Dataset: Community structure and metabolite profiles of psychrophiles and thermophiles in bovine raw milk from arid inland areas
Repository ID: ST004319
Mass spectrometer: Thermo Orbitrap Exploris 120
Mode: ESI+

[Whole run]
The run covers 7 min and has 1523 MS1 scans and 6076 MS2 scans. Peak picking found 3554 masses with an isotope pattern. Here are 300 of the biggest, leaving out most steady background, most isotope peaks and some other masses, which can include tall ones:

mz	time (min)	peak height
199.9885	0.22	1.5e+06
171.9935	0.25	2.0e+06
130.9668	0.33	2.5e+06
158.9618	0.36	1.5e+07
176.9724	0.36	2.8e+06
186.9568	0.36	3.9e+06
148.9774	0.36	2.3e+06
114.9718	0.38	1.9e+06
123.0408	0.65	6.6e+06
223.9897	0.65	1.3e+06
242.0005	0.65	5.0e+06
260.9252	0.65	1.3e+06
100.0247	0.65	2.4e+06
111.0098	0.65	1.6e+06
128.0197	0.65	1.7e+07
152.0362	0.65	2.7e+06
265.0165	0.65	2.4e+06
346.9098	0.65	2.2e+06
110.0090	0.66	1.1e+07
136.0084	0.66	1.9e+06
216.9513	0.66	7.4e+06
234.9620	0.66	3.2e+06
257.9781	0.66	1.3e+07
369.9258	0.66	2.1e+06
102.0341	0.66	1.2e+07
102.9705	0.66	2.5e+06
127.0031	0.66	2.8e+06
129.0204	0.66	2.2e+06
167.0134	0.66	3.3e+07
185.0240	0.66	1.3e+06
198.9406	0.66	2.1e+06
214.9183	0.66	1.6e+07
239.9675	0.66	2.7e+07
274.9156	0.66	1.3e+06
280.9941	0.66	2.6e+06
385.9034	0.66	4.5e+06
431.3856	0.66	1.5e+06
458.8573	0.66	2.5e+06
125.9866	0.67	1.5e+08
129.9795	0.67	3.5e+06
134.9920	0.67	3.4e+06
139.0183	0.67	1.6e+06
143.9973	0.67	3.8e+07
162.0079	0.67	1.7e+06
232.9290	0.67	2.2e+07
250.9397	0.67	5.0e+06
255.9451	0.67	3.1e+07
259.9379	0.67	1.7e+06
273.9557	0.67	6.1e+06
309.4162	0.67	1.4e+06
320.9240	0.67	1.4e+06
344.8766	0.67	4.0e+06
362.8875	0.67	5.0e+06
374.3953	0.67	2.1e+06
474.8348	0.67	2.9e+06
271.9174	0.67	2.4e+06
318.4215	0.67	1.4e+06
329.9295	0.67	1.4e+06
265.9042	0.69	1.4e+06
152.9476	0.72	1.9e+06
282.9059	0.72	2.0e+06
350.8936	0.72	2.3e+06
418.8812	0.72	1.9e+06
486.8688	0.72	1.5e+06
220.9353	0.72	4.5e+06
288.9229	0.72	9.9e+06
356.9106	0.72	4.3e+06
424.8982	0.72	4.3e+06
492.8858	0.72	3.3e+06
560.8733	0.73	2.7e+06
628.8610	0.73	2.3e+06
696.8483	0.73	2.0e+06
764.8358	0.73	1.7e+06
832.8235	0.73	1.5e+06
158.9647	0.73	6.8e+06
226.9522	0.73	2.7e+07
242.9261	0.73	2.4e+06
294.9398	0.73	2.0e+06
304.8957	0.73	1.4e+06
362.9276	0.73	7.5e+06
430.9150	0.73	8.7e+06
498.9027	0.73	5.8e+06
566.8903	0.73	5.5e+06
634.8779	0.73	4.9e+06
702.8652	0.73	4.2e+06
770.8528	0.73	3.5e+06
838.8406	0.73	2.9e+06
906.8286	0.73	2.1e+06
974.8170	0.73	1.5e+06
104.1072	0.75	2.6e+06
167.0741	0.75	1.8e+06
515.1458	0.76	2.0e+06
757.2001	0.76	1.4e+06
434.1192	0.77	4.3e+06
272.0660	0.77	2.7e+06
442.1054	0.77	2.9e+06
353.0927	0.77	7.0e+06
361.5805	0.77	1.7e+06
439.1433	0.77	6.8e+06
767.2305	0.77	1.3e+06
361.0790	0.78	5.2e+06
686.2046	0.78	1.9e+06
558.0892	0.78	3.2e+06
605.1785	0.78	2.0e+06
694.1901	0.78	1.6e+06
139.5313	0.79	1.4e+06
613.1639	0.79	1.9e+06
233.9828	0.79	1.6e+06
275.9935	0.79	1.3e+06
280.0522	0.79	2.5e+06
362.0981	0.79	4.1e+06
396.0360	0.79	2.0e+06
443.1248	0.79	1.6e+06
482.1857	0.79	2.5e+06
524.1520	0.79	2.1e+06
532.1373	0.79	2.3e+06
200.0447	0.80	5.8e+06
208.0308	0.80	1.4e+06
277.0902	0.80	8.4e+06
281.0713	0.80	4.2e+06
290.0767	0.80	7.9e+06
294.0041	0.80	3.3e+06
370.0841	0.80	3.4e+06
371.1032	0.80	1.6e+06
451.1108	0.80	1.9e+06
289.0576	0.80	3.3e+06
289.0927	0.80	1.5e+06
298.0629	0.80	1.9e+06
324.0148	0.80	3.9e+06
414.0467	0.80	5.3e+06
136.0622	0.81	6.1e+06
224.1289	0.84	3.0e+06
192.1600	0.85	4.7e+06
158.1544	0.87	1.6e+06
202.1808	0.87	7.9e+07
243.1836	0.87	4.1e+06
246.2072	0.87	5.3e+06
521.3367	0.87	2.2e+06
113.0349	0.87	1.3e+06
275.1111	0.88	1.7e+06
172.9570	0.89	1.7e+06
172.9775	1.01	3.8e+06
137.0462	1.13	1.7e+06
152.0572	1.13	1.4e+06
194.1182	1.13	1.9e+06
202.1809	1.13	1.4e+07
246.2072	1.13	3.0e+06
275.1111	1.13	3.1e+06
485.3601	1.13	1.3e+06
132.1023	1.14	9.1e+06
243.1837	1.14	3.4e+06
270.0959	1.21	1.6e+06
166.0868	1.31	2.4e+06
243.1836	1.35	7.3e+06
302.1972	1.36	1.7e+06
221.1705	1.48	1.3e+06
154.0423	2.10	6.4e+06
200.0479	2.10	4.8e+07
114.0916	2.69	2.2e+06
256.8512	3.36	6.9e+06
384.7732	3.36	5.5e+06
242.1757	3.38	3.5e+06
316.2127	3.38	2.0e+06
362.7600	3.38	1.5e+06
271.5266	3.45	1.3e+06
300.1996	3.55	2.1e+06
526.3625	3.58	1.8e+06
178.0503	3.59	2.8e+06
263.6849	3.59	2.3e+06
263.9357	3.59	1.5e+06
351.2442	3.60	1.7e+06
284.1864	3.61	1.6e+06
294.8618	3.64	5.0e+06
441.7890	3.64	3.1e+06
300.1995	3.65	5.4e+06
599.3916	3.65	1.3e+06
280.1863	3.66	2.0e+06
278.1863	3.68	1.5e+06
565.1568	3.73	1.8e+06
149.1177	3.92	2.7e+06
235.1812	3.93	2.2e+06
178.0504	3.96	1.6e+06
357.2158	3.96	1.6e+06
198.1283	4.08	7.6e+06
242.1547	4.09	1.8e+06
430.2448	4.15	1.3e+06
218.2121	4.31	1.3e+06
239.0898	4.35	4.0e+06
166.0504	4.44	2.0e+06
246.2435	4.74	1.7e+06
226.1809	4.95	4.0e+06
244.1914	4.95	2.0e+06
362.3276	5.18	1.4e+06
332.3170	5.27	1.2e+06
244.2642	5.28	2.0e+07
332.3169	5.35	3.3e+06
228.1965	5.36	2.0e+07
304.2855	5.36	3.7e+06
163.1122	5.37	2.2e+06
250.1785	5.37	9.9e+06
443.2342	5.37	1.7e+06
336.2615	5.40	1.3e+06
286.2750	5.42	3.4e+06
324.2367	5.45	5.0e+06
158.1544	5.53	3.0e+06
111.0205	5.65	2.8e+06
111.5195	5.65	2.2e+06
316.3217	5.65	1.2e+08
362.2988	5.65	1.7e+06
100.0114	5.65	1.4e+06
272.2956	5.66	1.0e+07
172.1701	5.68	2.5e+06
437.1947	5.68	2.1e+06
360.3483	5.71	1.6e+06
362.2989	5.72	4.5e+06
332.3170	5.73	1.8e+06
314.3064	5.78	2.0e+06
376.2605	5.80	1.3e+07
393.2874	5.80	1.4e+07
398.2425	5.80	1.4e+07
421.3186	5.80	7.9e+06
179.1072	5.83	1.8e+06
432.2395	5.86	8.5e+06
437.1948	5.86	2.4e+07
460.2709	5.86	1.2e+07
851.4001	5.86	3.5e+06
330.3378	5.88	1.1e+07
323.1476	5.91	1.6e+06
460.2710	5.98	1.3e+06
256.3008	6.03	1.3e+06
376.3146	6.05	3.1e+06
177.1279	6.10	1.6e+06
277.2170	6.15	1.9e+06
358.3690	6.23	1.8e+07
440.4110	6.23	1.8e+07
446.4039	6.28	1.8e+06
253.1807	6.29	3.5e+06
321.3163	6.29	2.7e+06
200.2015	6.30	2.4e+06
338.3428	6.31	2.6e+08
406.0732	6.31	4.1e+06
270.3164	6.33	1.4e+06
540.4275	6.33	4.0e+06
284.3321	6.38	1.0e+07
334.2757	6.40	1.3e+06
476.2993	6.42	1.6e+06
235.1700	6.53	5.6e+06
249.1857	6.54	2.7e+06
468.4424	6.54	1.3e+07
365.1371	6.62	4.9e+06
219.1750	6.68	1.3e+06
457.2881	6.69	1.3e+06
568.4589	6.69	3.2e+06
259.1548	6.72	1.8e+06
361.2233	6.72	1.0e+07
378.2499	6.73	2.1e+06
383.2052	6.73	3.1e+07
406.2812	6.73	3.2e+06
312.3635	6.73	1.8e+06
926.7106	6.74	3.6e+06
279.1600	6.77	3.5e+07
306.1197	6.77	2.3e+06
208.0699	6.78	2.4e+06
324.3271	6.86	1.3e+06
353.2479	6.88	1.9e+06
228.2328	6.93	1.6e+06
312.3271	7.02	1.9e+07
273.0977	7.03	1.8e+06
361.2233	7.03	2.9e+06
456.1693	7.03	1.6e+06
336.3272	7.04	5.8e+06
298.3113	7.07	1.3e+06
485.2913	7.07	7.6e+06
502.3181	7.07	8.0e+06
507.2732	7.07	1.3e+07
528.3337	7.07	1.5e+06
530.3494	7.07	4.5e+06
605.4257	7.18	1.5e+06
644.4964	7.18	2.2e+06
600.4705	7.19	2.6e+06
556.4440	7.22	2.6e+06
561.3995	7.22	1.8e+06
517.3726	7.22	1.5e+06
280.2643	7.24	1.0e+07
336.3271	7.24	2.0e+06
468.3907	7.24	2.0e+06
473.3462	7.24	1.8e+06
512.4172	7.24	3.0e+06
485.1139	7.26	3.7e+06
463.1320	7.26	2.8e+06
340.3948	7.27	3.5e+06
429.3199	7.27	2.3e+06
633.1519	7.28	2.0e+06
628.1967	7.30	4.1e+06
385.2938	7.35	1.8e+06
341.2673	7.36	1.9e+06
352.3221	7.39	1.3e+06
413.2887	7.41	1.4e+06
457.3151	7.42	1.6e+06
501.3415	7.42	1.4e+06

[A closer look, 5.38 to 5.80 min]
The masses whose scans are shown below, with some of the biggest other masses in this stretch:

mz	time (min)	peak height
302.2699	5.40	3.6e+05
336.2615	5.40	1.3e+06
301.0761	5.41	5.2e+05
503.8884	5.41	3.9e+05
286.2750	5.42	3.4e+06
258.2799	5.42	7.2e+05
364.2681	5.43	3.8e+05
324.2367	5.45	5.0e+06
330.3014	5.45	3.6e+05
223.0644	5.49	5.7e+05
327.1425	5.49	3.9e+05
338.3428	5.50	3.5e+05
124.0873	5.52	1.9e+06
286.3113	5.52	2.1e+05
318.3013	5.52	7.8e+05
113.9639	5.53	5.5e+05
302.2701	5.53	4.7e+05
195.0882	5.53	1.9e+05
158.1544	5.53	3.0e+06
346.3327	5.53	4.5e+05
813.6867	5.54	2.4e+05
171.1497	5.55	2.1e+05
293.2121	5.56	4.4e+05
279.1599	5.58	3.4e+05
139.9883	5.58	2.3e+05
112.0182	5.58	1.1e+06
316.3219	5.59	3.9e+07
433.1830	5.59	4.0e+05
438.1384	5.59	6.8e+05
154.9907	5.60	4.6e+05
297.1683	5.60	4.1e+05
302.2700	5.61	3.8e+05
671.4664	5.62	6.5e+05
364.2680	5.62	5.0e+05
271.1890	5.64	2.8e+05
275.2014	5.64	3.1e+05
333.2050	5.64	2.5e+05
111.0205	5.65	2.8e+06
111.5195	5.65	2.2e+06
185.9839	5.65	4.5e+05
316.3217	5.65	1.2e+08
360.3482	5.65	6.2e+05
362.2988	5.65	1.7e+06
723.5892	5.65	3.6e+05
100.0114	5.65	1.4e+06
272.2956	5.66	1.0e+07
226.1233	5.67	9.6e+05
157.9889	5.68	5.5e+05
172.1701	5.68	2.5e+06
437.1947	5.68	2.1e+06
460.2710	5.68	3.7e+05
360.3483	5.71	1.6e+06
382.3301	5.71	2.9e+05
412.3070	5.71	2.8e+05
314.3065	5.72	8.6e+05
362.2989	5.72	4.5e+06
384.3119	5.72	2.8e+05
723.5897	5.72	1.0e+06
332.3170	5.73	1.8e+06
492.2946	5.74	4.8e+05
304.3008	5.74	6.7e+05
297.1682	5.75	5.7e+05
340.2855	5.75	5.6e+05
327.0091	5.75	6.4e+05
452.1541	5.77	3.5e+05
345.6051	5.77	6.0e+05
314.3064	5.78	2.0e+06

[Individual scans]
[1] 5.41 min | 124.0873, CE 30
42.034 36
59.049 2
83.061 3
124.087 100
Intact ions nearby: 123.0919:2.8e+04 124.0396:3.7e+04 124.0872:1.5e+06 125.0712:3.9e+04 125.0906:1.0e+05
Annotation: Ion C6H10N3+, likely [M+H]+ of C6H9N3; structure open.
Peak assignments:
42.034 = C2H4N+ loss of C4H6N2
83.061 = C4H7N2+ loss of C2H3N
124.087 = precursor
Possible structures for C6H9N3 [M+H]+ (probability):
2,4,6-trimethyl-1,3,5-triazine, Cc1nc(C)nc(C)n1, p=43%
3,3'-Iminobispropanenitrile, N#CCCNCCC#N, p=10%
2,5-dimethylpyrimidin-4-amine, Cc1ncc(C)c(N)n1, p=3%
none of these, p=44%

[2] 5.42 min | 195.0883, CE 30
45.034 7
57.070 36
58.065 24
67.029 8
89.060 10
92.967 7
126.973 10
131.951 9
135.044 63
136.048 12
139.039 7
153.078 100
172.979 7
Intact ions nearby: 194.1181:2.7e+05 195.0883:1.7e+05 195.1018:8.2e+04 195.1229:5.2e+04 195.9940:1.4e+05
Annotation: The ion is C8H11N4O2+.
Peak assignments:
45.034 = C2H5O+
57.070 = C4H9+
58.065 = C3H8N+
67.029 = C3H3N2+
153.078 = C6H9N4O+ loss of C2H2O

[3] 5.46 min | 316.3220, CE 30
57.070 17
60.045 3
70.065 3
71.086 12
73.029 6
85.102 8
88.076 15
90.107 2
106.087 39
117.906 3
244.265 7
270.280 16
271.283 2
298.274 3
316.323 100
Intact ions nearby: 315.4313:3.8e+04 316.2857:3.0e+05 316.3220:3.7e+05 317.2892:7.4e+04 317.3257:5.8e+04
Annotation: The ion is C19H42NO2+.
Peak assignments:
57.070 = C4H9+
71.086 = C5H11+
73.029 = C3H5O2+
85.102 = C6H13+
244.265 = C15H34NO+ loss of C4H8O
270.280 = C17H36NO+ loss of C2H6O
316.323 = precursor

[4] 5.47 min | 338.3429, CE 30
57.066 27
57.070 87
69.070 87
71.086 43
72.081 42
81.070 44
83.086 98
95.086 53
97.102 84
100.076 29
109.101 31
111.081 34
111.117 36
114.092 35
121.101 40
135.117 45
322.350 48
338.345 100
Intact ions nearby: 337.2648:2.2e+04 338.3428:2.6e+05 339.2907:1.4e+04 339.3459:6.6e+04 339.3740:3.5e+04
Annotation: Tentative: FA 22:1 amide (C22H43NO, [M+H]+). Belongs to fatty acid amide.
Peak assignments:
57.070 = C4H9+
69.070 = C5H9+
71.086 = C5H11+
81.070 = C6H9+
83.086 = C6H11+
95.086 = C7H11+
97.102 = C7H13+
100.076 = C5H10NO+
109.101 = C8H13+
111.081 = C7H11O+
111.117 = C8H15+
114.092 = C6H12NO+
121.101 = C9H13+
135.117 = C10H15+
338.345 = precursor

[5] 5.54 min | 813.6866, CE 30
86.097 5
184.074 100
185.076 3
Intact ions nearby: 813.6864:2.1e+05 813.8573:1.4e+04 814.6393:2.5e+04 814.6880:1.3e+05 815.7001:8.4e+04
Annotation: Lipid: SM 42:2;O2 (C47H93N2O6P, [M+H]+). Sum composition; the individual chains are not resolved.
Peak assignments:
86.097 = C5H12N+
184.074 = C5H15NO4P+

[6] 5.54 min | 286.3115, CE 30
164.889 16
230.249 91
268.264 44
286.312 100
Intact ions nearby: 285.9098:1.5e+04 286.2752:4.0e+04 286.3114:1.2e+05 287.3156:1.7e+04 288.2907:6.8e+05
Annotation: The ion is C18H40NO+.
Peak assignments:
230.249 = C14H32NO+ loss of C4H8
286.312 = precursor

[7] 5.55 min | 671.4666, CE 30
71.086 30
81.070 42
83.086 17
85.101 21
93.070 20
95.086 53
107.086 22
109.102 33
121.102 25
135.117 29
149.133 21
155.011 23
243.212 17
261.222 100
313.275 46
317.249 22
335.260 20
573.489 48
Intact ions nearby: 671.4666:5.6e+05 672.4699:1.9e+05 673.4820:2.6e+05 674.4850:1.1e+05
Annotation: Ion C37H68O8P+, likely [M+H]+ of C37H67O8P; structure open. Likely class: Glycerophospholipids.
Peak assignments:
71.086 = C5H11+
81.070 = C6H9+
83.086 = C6H11+
85.101 = C6H13+
93.070 = C7H9+
95.086 = C7H11+
107.086 = C8H11+
109.102 = C8H13+
121.102 = C9H13+
135.117 = C10H15+
149.133 = C11H17+
155.011 = C3H8O5P+
243.212 = C18H27+
261.222 = C18H29O+
313.275 = C19H37O3+
317.249 = C21H33O2+
573.489 = C37H65O4+ loss of H3PO4

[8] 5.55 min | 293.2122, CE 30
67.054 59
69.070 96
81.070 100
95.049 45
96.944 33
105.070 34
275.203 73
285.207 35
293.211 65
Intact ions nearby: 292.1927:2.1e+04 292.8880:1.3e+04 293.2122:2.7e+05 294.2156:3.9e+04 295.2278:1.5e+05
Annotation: Ion formula probably C18H29O3+.
Peak assignments:
67.054 = C5H7+
69.070 = C5H9+
81.070 = C6H9+
95.049 = C6H7O+
105.070 = C8H9+
293.211 = precursor
Possible structures for C18H28O3 [M+H]+ (probability):
FA 18:4+1O, CCC=CCC1C(=O)C=CC1CCCCCCCC(=O)O, p=33%
none of these, p=67%

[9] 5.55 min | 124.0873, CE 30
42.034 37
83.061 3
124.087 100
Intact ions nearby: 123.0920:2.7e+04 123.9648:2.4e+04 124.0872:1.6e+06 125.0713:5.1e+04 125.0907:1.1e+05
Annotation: Ion C6H10N3+, likely [M+H]+ of C6H9N3; structure open.
Peak assignments:
42.034 = C2H4N+ loss of C4H6N2
83.061 = C4H7N2+ loss of C2H3N
124.087 = precursor
Possible structures for C6H9N3 [M+H]+ (probability):
2,4,6-trimethyl-1,3,5-triazine, Cc1nc(C)nc(C)n1, p=43%
3,3'-Iminobispropanenitrile, N#CCCNCCC#N, p=10%
2,5-dimethylpyrimidin-4-amine, Cc1ncc(C)c(N)n1, p=3%
none of these, p=44%

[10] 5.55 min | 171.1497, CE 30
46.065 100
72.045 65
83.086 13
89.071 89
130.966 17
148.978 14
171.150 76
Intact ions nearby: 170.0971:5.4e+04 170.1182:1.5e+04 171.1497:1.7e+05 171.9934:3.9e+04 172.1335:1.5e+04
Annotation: Best structure, with high confidence: 3-Cyclohexyl-1,1-dimethylurea, CN(C)C(=O)NC1CCCCC1 (C9H18N2O, [M+H]+). Likely class: Organic carbonic acids and derivatives.
Peak assignments:
46.065 = C2H8N+
72.045 = C3H6NO+ loss of C6H13N
83.086 = C6H11+ loss of C3H8N2O
89.071 = C3H9N2O+ loss of C6H10
171.150 = precursor
Possible structures for C9H18N2O [M+H]+ (probability):
3-Cyclohexyl-1,1-dimethylurea, CN(C)C(=O)NC1CCCCC1, p=90%
none of these, p=10%

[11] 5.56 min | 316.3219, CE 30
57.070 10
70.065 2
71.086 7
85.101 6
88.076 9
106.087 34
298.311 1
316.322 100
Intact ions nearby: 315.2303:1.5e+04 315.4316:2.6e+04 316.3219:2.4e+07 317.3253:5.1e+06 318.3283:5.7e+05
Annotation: The ion is C19H42NO2+.
Peak assignments:
57.070 = C4H9+
71.086 = C5H11+
85.101 = C6H13+
316.322 = precursor

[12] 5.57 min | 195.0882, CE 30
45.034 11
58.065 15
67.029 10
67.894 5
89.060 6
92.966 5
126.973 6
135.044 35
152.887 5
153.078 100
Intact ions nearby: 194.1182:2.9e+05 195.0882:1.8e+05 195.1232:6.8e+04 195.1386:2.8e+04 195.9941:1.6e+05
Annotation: The ion is C8H11N4O2+.
Peak assignments:
45.034 = C2H5O+
58.065 = C3H8N+
67.029 = C3H3N2+
153.078 = C6H9N4O+ loss of C2H2O

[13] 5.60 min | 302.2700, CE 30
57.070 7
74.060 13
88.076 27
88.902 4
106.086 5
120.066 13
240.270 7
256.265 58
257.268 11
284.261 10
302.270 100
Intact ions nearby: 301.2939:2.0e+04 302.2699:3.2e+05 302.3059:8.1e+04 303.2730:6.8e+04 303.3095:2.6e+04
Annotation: Ion C17H36NO3+, likely [M+H]+ of C17H35NO3; structure open. Likely class: Carboxylic acids and derivatives.
Peak assignments:
57.070 = C4H9+
74.060 = C3H8NO+
88.076 = C4H10NO+
106.086 = C4H12NO2+
120.066 = C4H10NO3+
240.270 = C16H34N+ loss of CH2O3
256.265 = C16H34NO+ loss of CH2O2
302.270 = precursor

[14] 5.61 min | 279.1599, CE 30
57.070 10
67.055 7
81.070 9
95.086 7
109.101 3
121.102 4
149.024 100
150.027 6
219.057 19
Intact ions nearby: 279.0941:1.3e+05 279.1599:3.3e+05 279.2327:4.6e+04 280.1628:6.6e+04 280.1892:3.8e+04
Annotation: Tentative: Dibutyl phthalate (C16H22O4, [M+H]+), CCCCOC(=O)c1ccccc1C(=O)OCCCC, or a close isomer. The spectrum does not separate it from Diisobutyl phthalate (CC(C)COC(=O)c1ccccc1C(=O)OCC(C)C). Class: Benzenoids / Benzene and substituted derivatives.
Peak assignments:
57.070 = C4H9+
67.055 = C5H7+
81.070 = C6H9+
95.086 = C7H11+
109.101 = C8H13+
121.102 = C9H13+
149.024 = C8H5O3+

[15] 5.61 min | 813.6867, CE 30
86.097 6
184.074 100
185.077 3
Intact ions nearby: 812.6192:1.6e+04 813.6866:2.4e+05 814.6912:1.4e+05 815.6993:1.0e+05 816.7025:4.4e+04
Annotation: [M+H]+ of SM 42:2;O2, C47H93N2O6P.
Peak assignments:
86.097 = C5H12N+
184.074 = C5H15NO4P+

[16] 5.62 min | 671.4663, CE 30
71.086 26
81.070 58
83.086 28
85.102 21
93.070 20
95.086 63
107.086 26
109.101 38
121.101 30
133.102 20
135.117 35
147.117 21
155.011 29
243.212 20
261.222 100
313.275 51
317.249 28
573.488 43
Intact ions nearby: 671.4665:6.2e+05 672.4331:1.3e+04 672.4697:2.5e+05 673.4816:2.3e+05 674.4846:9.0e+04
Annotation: Ion C37H68O8P+, likely [M+H]+ of C37H67O8P; structure open. Likely class: Glycerophospholipids.
Peak assignments:
71.086 = C5H11+
81.070 = C6H9+
83.086 = C6H11+
85.102 = C6H13+
93.070 = C7H9+
95.086 = C7H11+
107.086 = C8H11+
109.101 = C8H13+
121.101 = C9H13+
133.102 = C10H13+
135.117 = C10H15+
147.117 = C11H15+
155.011 = C3H8O5P+
243.212 = C18H27+
261.222 = C18H29O+
313.275 = C19H37O3+
317.249 = C21H33O2+
573.488 = C37H65O4+ loss of H3PO4

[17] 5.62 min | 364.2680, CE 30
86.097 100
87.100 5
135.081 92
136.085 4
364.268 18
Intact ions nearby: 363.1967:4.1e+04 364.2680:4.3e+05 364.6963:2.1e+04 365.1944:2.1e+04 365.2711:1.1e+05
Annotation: Ranked ion formulas (unconfirmed): C22H38NOS+ 0.46. Fragments with one fitting formula: 135.081 C9H11O+, 86.097 C5H12N+. Often a marker: 86.097 (leucine or isoleucine immonium); isomers are possible.

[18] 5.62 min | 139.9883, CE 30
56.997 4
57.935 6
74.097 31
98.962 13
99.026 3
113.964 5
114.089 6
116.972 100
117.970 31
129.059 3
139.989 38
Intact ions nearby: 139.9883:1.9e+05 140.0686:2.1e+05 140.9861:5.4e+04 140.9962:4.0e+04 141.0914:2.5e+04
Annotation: Reads as inorganic or metal-containing ion. The spectrum may be mixed.

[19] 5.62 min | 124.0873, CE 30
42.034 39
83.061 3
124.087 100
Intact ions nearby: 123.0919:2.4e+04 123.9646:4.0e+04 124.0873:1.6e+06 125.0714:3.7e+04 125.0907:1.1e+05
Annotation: Ion C6H10N3+, likely [M+H]+ of C6H9N3; structure open.
Peak assignments:
42.034 = C2H4N+ loss of C4H6N2
83.061 = C4H7N2+ loss of C2H3N
124.087 = precursor
Possible structures for C6H9N3 [M+H]+ (probability):
2,4,6-trimethyl-1,3,5-triazine, Cc1nc(C)nc(C)n1, p=43%
3,3'-Iminobispropanenitrile, N#CCCNCCC#N, p=10%
2,5-dimethylpyrimidin-4-amine, Cc1ncc(C)c(N)n1, p=3%
none of these, p=44%

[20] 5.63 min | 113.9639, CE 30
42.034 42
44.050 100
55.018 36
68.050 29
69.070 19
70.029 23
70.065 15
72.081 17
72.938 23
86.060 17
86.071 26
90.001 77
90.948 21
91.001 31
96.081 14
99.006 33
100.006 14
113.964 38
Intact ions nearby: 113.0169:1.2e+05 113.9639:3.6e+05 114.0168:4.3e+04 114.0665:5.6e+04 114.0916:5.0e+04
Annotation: No annotation.

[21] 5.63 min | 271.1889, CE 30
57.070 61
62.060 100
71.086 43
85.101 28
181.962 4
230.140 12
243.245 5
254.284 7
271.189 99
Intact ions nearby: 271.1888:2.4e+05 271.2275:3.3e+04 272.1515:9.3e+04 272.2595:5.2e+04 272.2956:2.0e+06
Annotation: Fragments with one fitting formula: 85.101 C6H13+, 71.086 C5H11+, 62.060 C2H8NO+, 57.070 C4H9+.

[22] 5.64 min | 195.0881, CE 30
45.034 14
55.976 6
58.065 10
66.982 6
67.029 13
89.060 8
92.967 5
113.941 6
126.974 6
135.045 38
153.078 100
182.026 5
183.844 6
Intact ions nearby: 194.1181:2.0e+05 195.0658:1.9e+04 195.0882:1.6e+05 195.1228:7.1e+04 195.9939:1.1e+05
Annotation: The ion is C8H11N4O2+.
Peak assignments:
45.034 = C2H5O+
58.065 = C3H8N+
67.029 = C3H3N2+
153.078 = C6H9N4O+ loss of C2H2O

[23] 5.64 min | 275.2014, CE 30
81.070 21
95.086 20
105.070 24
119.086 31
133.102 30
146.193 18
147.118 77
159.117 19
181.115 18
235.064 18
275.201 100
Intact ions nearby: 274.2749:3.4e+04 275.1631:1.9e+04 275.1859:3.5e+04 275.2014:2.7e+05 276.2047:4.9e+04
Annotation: The ion is C18H27O2+.
Peak assignments:
81.070 = C6H9+
95.086 = C7H11+
105.070 = C8H9+
119.086 = C9H11+
133.102 = C10H13+
147.118 = C11H15+
159.117 = C12H15+
275.201 = precursor

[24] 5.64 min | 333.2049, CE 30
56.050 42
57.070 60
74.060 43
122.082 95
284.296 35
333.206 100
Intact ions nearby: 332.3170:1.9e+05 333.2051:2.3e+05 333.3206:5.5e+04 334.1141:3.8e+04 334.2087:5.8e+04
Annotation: The ion is C18H30NaO4+. This ion alone may not settle the call.

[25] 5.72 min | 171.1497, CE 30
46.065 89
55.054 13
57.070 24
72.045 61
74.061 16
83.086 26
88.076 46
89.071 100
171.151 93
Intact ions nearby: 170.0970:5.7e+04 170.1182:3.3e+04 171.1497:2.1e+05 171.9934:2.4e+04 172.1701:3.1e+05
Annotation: Likely 3-Cyclohexyl-1,1-dimethylurea, CN(C)C(=O)NC1CCCCC1 (C9H18N2O, [M+H]+). Likely class: Organic carbonic acids and derivatives.
Peak assignments:
46.065 = C2H8N+
55.054 = C4H7+
57.070 = C4H9+
72.045 = C3H6NO+ loss of C6H13N
74.061 = C3H8NO+ loss of C6H11N
83.086 = C6H11+ loss of C3H8N2O
88.076 = C4H10NO+ loss of C5H9N
89.071 = C3H9N2O+ loss of C6H10
171.151 = precursor
Possible structures for C9H18N2O [M+H]+ (probability):
3-Cyclohexyl-1,1-dimethylurea, CN(C)C(=O)NC1CCCCC1, p=89%
none of these, p=11%

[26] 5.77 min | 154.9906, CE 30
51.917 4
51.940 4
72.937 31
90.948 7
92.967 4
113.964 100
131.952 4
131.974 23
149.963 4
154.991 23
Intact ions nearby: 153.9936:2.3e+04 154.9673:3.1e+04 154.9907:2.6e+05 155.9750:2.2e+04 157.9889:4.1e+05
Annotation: Reads as inorganic or metal-containing ion.

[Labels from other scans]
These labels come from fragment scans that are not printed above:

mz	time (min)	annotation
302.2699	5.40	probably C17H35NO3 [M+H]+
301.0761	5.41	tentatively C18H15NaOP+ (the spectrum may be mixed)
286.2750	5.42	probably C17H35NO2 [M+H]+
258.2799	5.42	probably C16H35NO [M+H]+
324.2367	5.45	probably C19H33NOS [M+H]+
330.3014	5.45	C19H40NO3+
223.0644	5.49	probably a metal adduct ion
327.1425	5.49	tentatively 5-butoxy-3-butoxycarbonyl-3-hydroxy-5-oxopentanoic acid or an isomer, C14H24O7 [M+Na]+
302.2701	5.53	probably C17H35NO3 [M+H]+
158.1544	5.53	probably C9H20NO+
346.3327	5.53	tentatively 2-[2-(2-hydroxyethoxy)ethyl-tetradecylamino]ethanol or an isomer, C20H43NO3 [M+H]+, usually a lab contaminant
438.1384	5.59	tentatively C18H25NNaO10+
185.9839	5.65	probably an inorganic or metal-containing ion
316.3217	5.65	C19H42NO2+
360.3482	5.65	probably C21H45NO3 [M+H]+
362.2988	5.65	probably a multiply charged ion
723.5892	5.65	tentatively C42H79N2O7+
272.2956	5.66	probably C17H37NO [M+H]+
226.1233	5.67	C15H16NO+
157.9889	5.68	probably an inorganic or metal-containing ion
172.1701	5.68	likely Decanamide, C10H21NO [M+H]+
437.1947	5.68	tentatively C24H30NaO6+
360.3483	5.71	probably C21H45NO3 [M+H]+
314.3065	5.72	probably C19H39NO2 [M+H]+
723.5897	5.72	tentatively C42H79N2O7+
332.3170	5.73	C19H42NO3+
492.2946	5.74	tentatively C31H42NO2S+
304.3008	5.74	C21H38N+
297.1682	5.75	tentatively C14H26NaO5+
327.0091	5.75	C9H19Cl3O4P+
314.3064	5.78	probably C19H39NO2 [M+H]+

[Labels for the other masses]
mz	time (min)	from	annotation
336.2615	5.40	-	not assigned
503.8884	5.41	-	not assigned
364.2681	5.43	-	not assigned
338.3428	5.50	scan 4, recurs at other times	tentatively FA 22:1 amide or an isomer, C22H43NO [M+H]+, usually a lab contaminant (perhaps background, or a peak's tail)
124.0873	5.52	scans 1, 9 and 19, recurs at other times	probably C6H9N3 [M+H]+ (perhaps background, or a peak's tail)
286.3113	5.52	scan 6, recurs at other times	C18H40NO+ (perhaps background, or a peak's tail)
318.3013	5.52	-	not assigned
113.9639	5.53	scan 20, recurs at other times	not assigned (perhaps background, or a peak's tail)
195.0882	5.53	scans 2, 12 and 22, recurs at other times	C8H11N4O2+ (perhaps background, or a peak's tail)
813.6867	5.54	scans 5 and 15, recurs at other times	SM 42:2;O2, C47H93N2O6P [M+H]+ (perhaps background, or a peak's tail)
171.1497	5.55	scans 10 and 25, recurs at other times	3-Cyclohexyl-1,1-dimethylurea, C9H18N2O [M+H]+ (perhaps background, or a peak's tail)
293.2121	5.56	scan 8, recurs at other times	tentatively C18H29O3+ (perhaps background, or a peak's tail)
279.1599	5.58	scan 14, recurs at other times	tentatively Dibutyl phthalate or an isomer, C16H22O4 [M+H]+, usually a lab contaminant (perhaps background, or a peak's tail)
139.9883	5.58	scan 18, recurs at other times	probably an inorganic or metal-containing ion (perhaps background, or a peak's tail)
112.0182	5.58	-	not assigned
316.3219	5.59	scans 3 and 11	C19H42NO2+
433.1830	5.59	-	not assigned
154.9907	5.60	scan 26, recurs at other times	probably an inorganic or metal-containing ion (perhaps background, or a peak's tail)
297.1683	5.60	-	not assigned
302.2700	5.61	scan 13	probably C17H35NO3 [M+H]+
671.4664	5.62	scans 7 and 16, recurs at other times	probably C37H67O8P [M+H]+ (perhaps background, or a peak's tail)
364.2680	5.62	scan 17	not assigned
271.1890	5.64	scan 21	not assigned
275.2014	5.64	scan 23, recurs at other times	C18H27O2+ (perhaps background, or a peak's tail)
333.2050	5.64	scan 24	probably C18H30NaO4+
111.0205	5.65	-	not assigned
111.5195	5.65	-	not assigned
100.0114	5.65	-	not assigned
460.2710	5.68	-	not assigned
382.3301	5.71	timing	probably [M+Na]+ of the molecule that gives 360.3483 (C21H45NO3)
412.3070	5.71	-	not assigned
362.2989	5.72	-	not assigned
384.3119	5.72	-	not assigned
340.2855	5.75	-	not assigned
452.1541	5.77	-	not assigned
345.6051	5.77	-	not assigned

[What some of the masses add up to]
- At 5.71 min, 2 masses probably come from one molecule, C21H45NO3: 360.3483 [M+H]+ and 382.3301 [M+Na]+.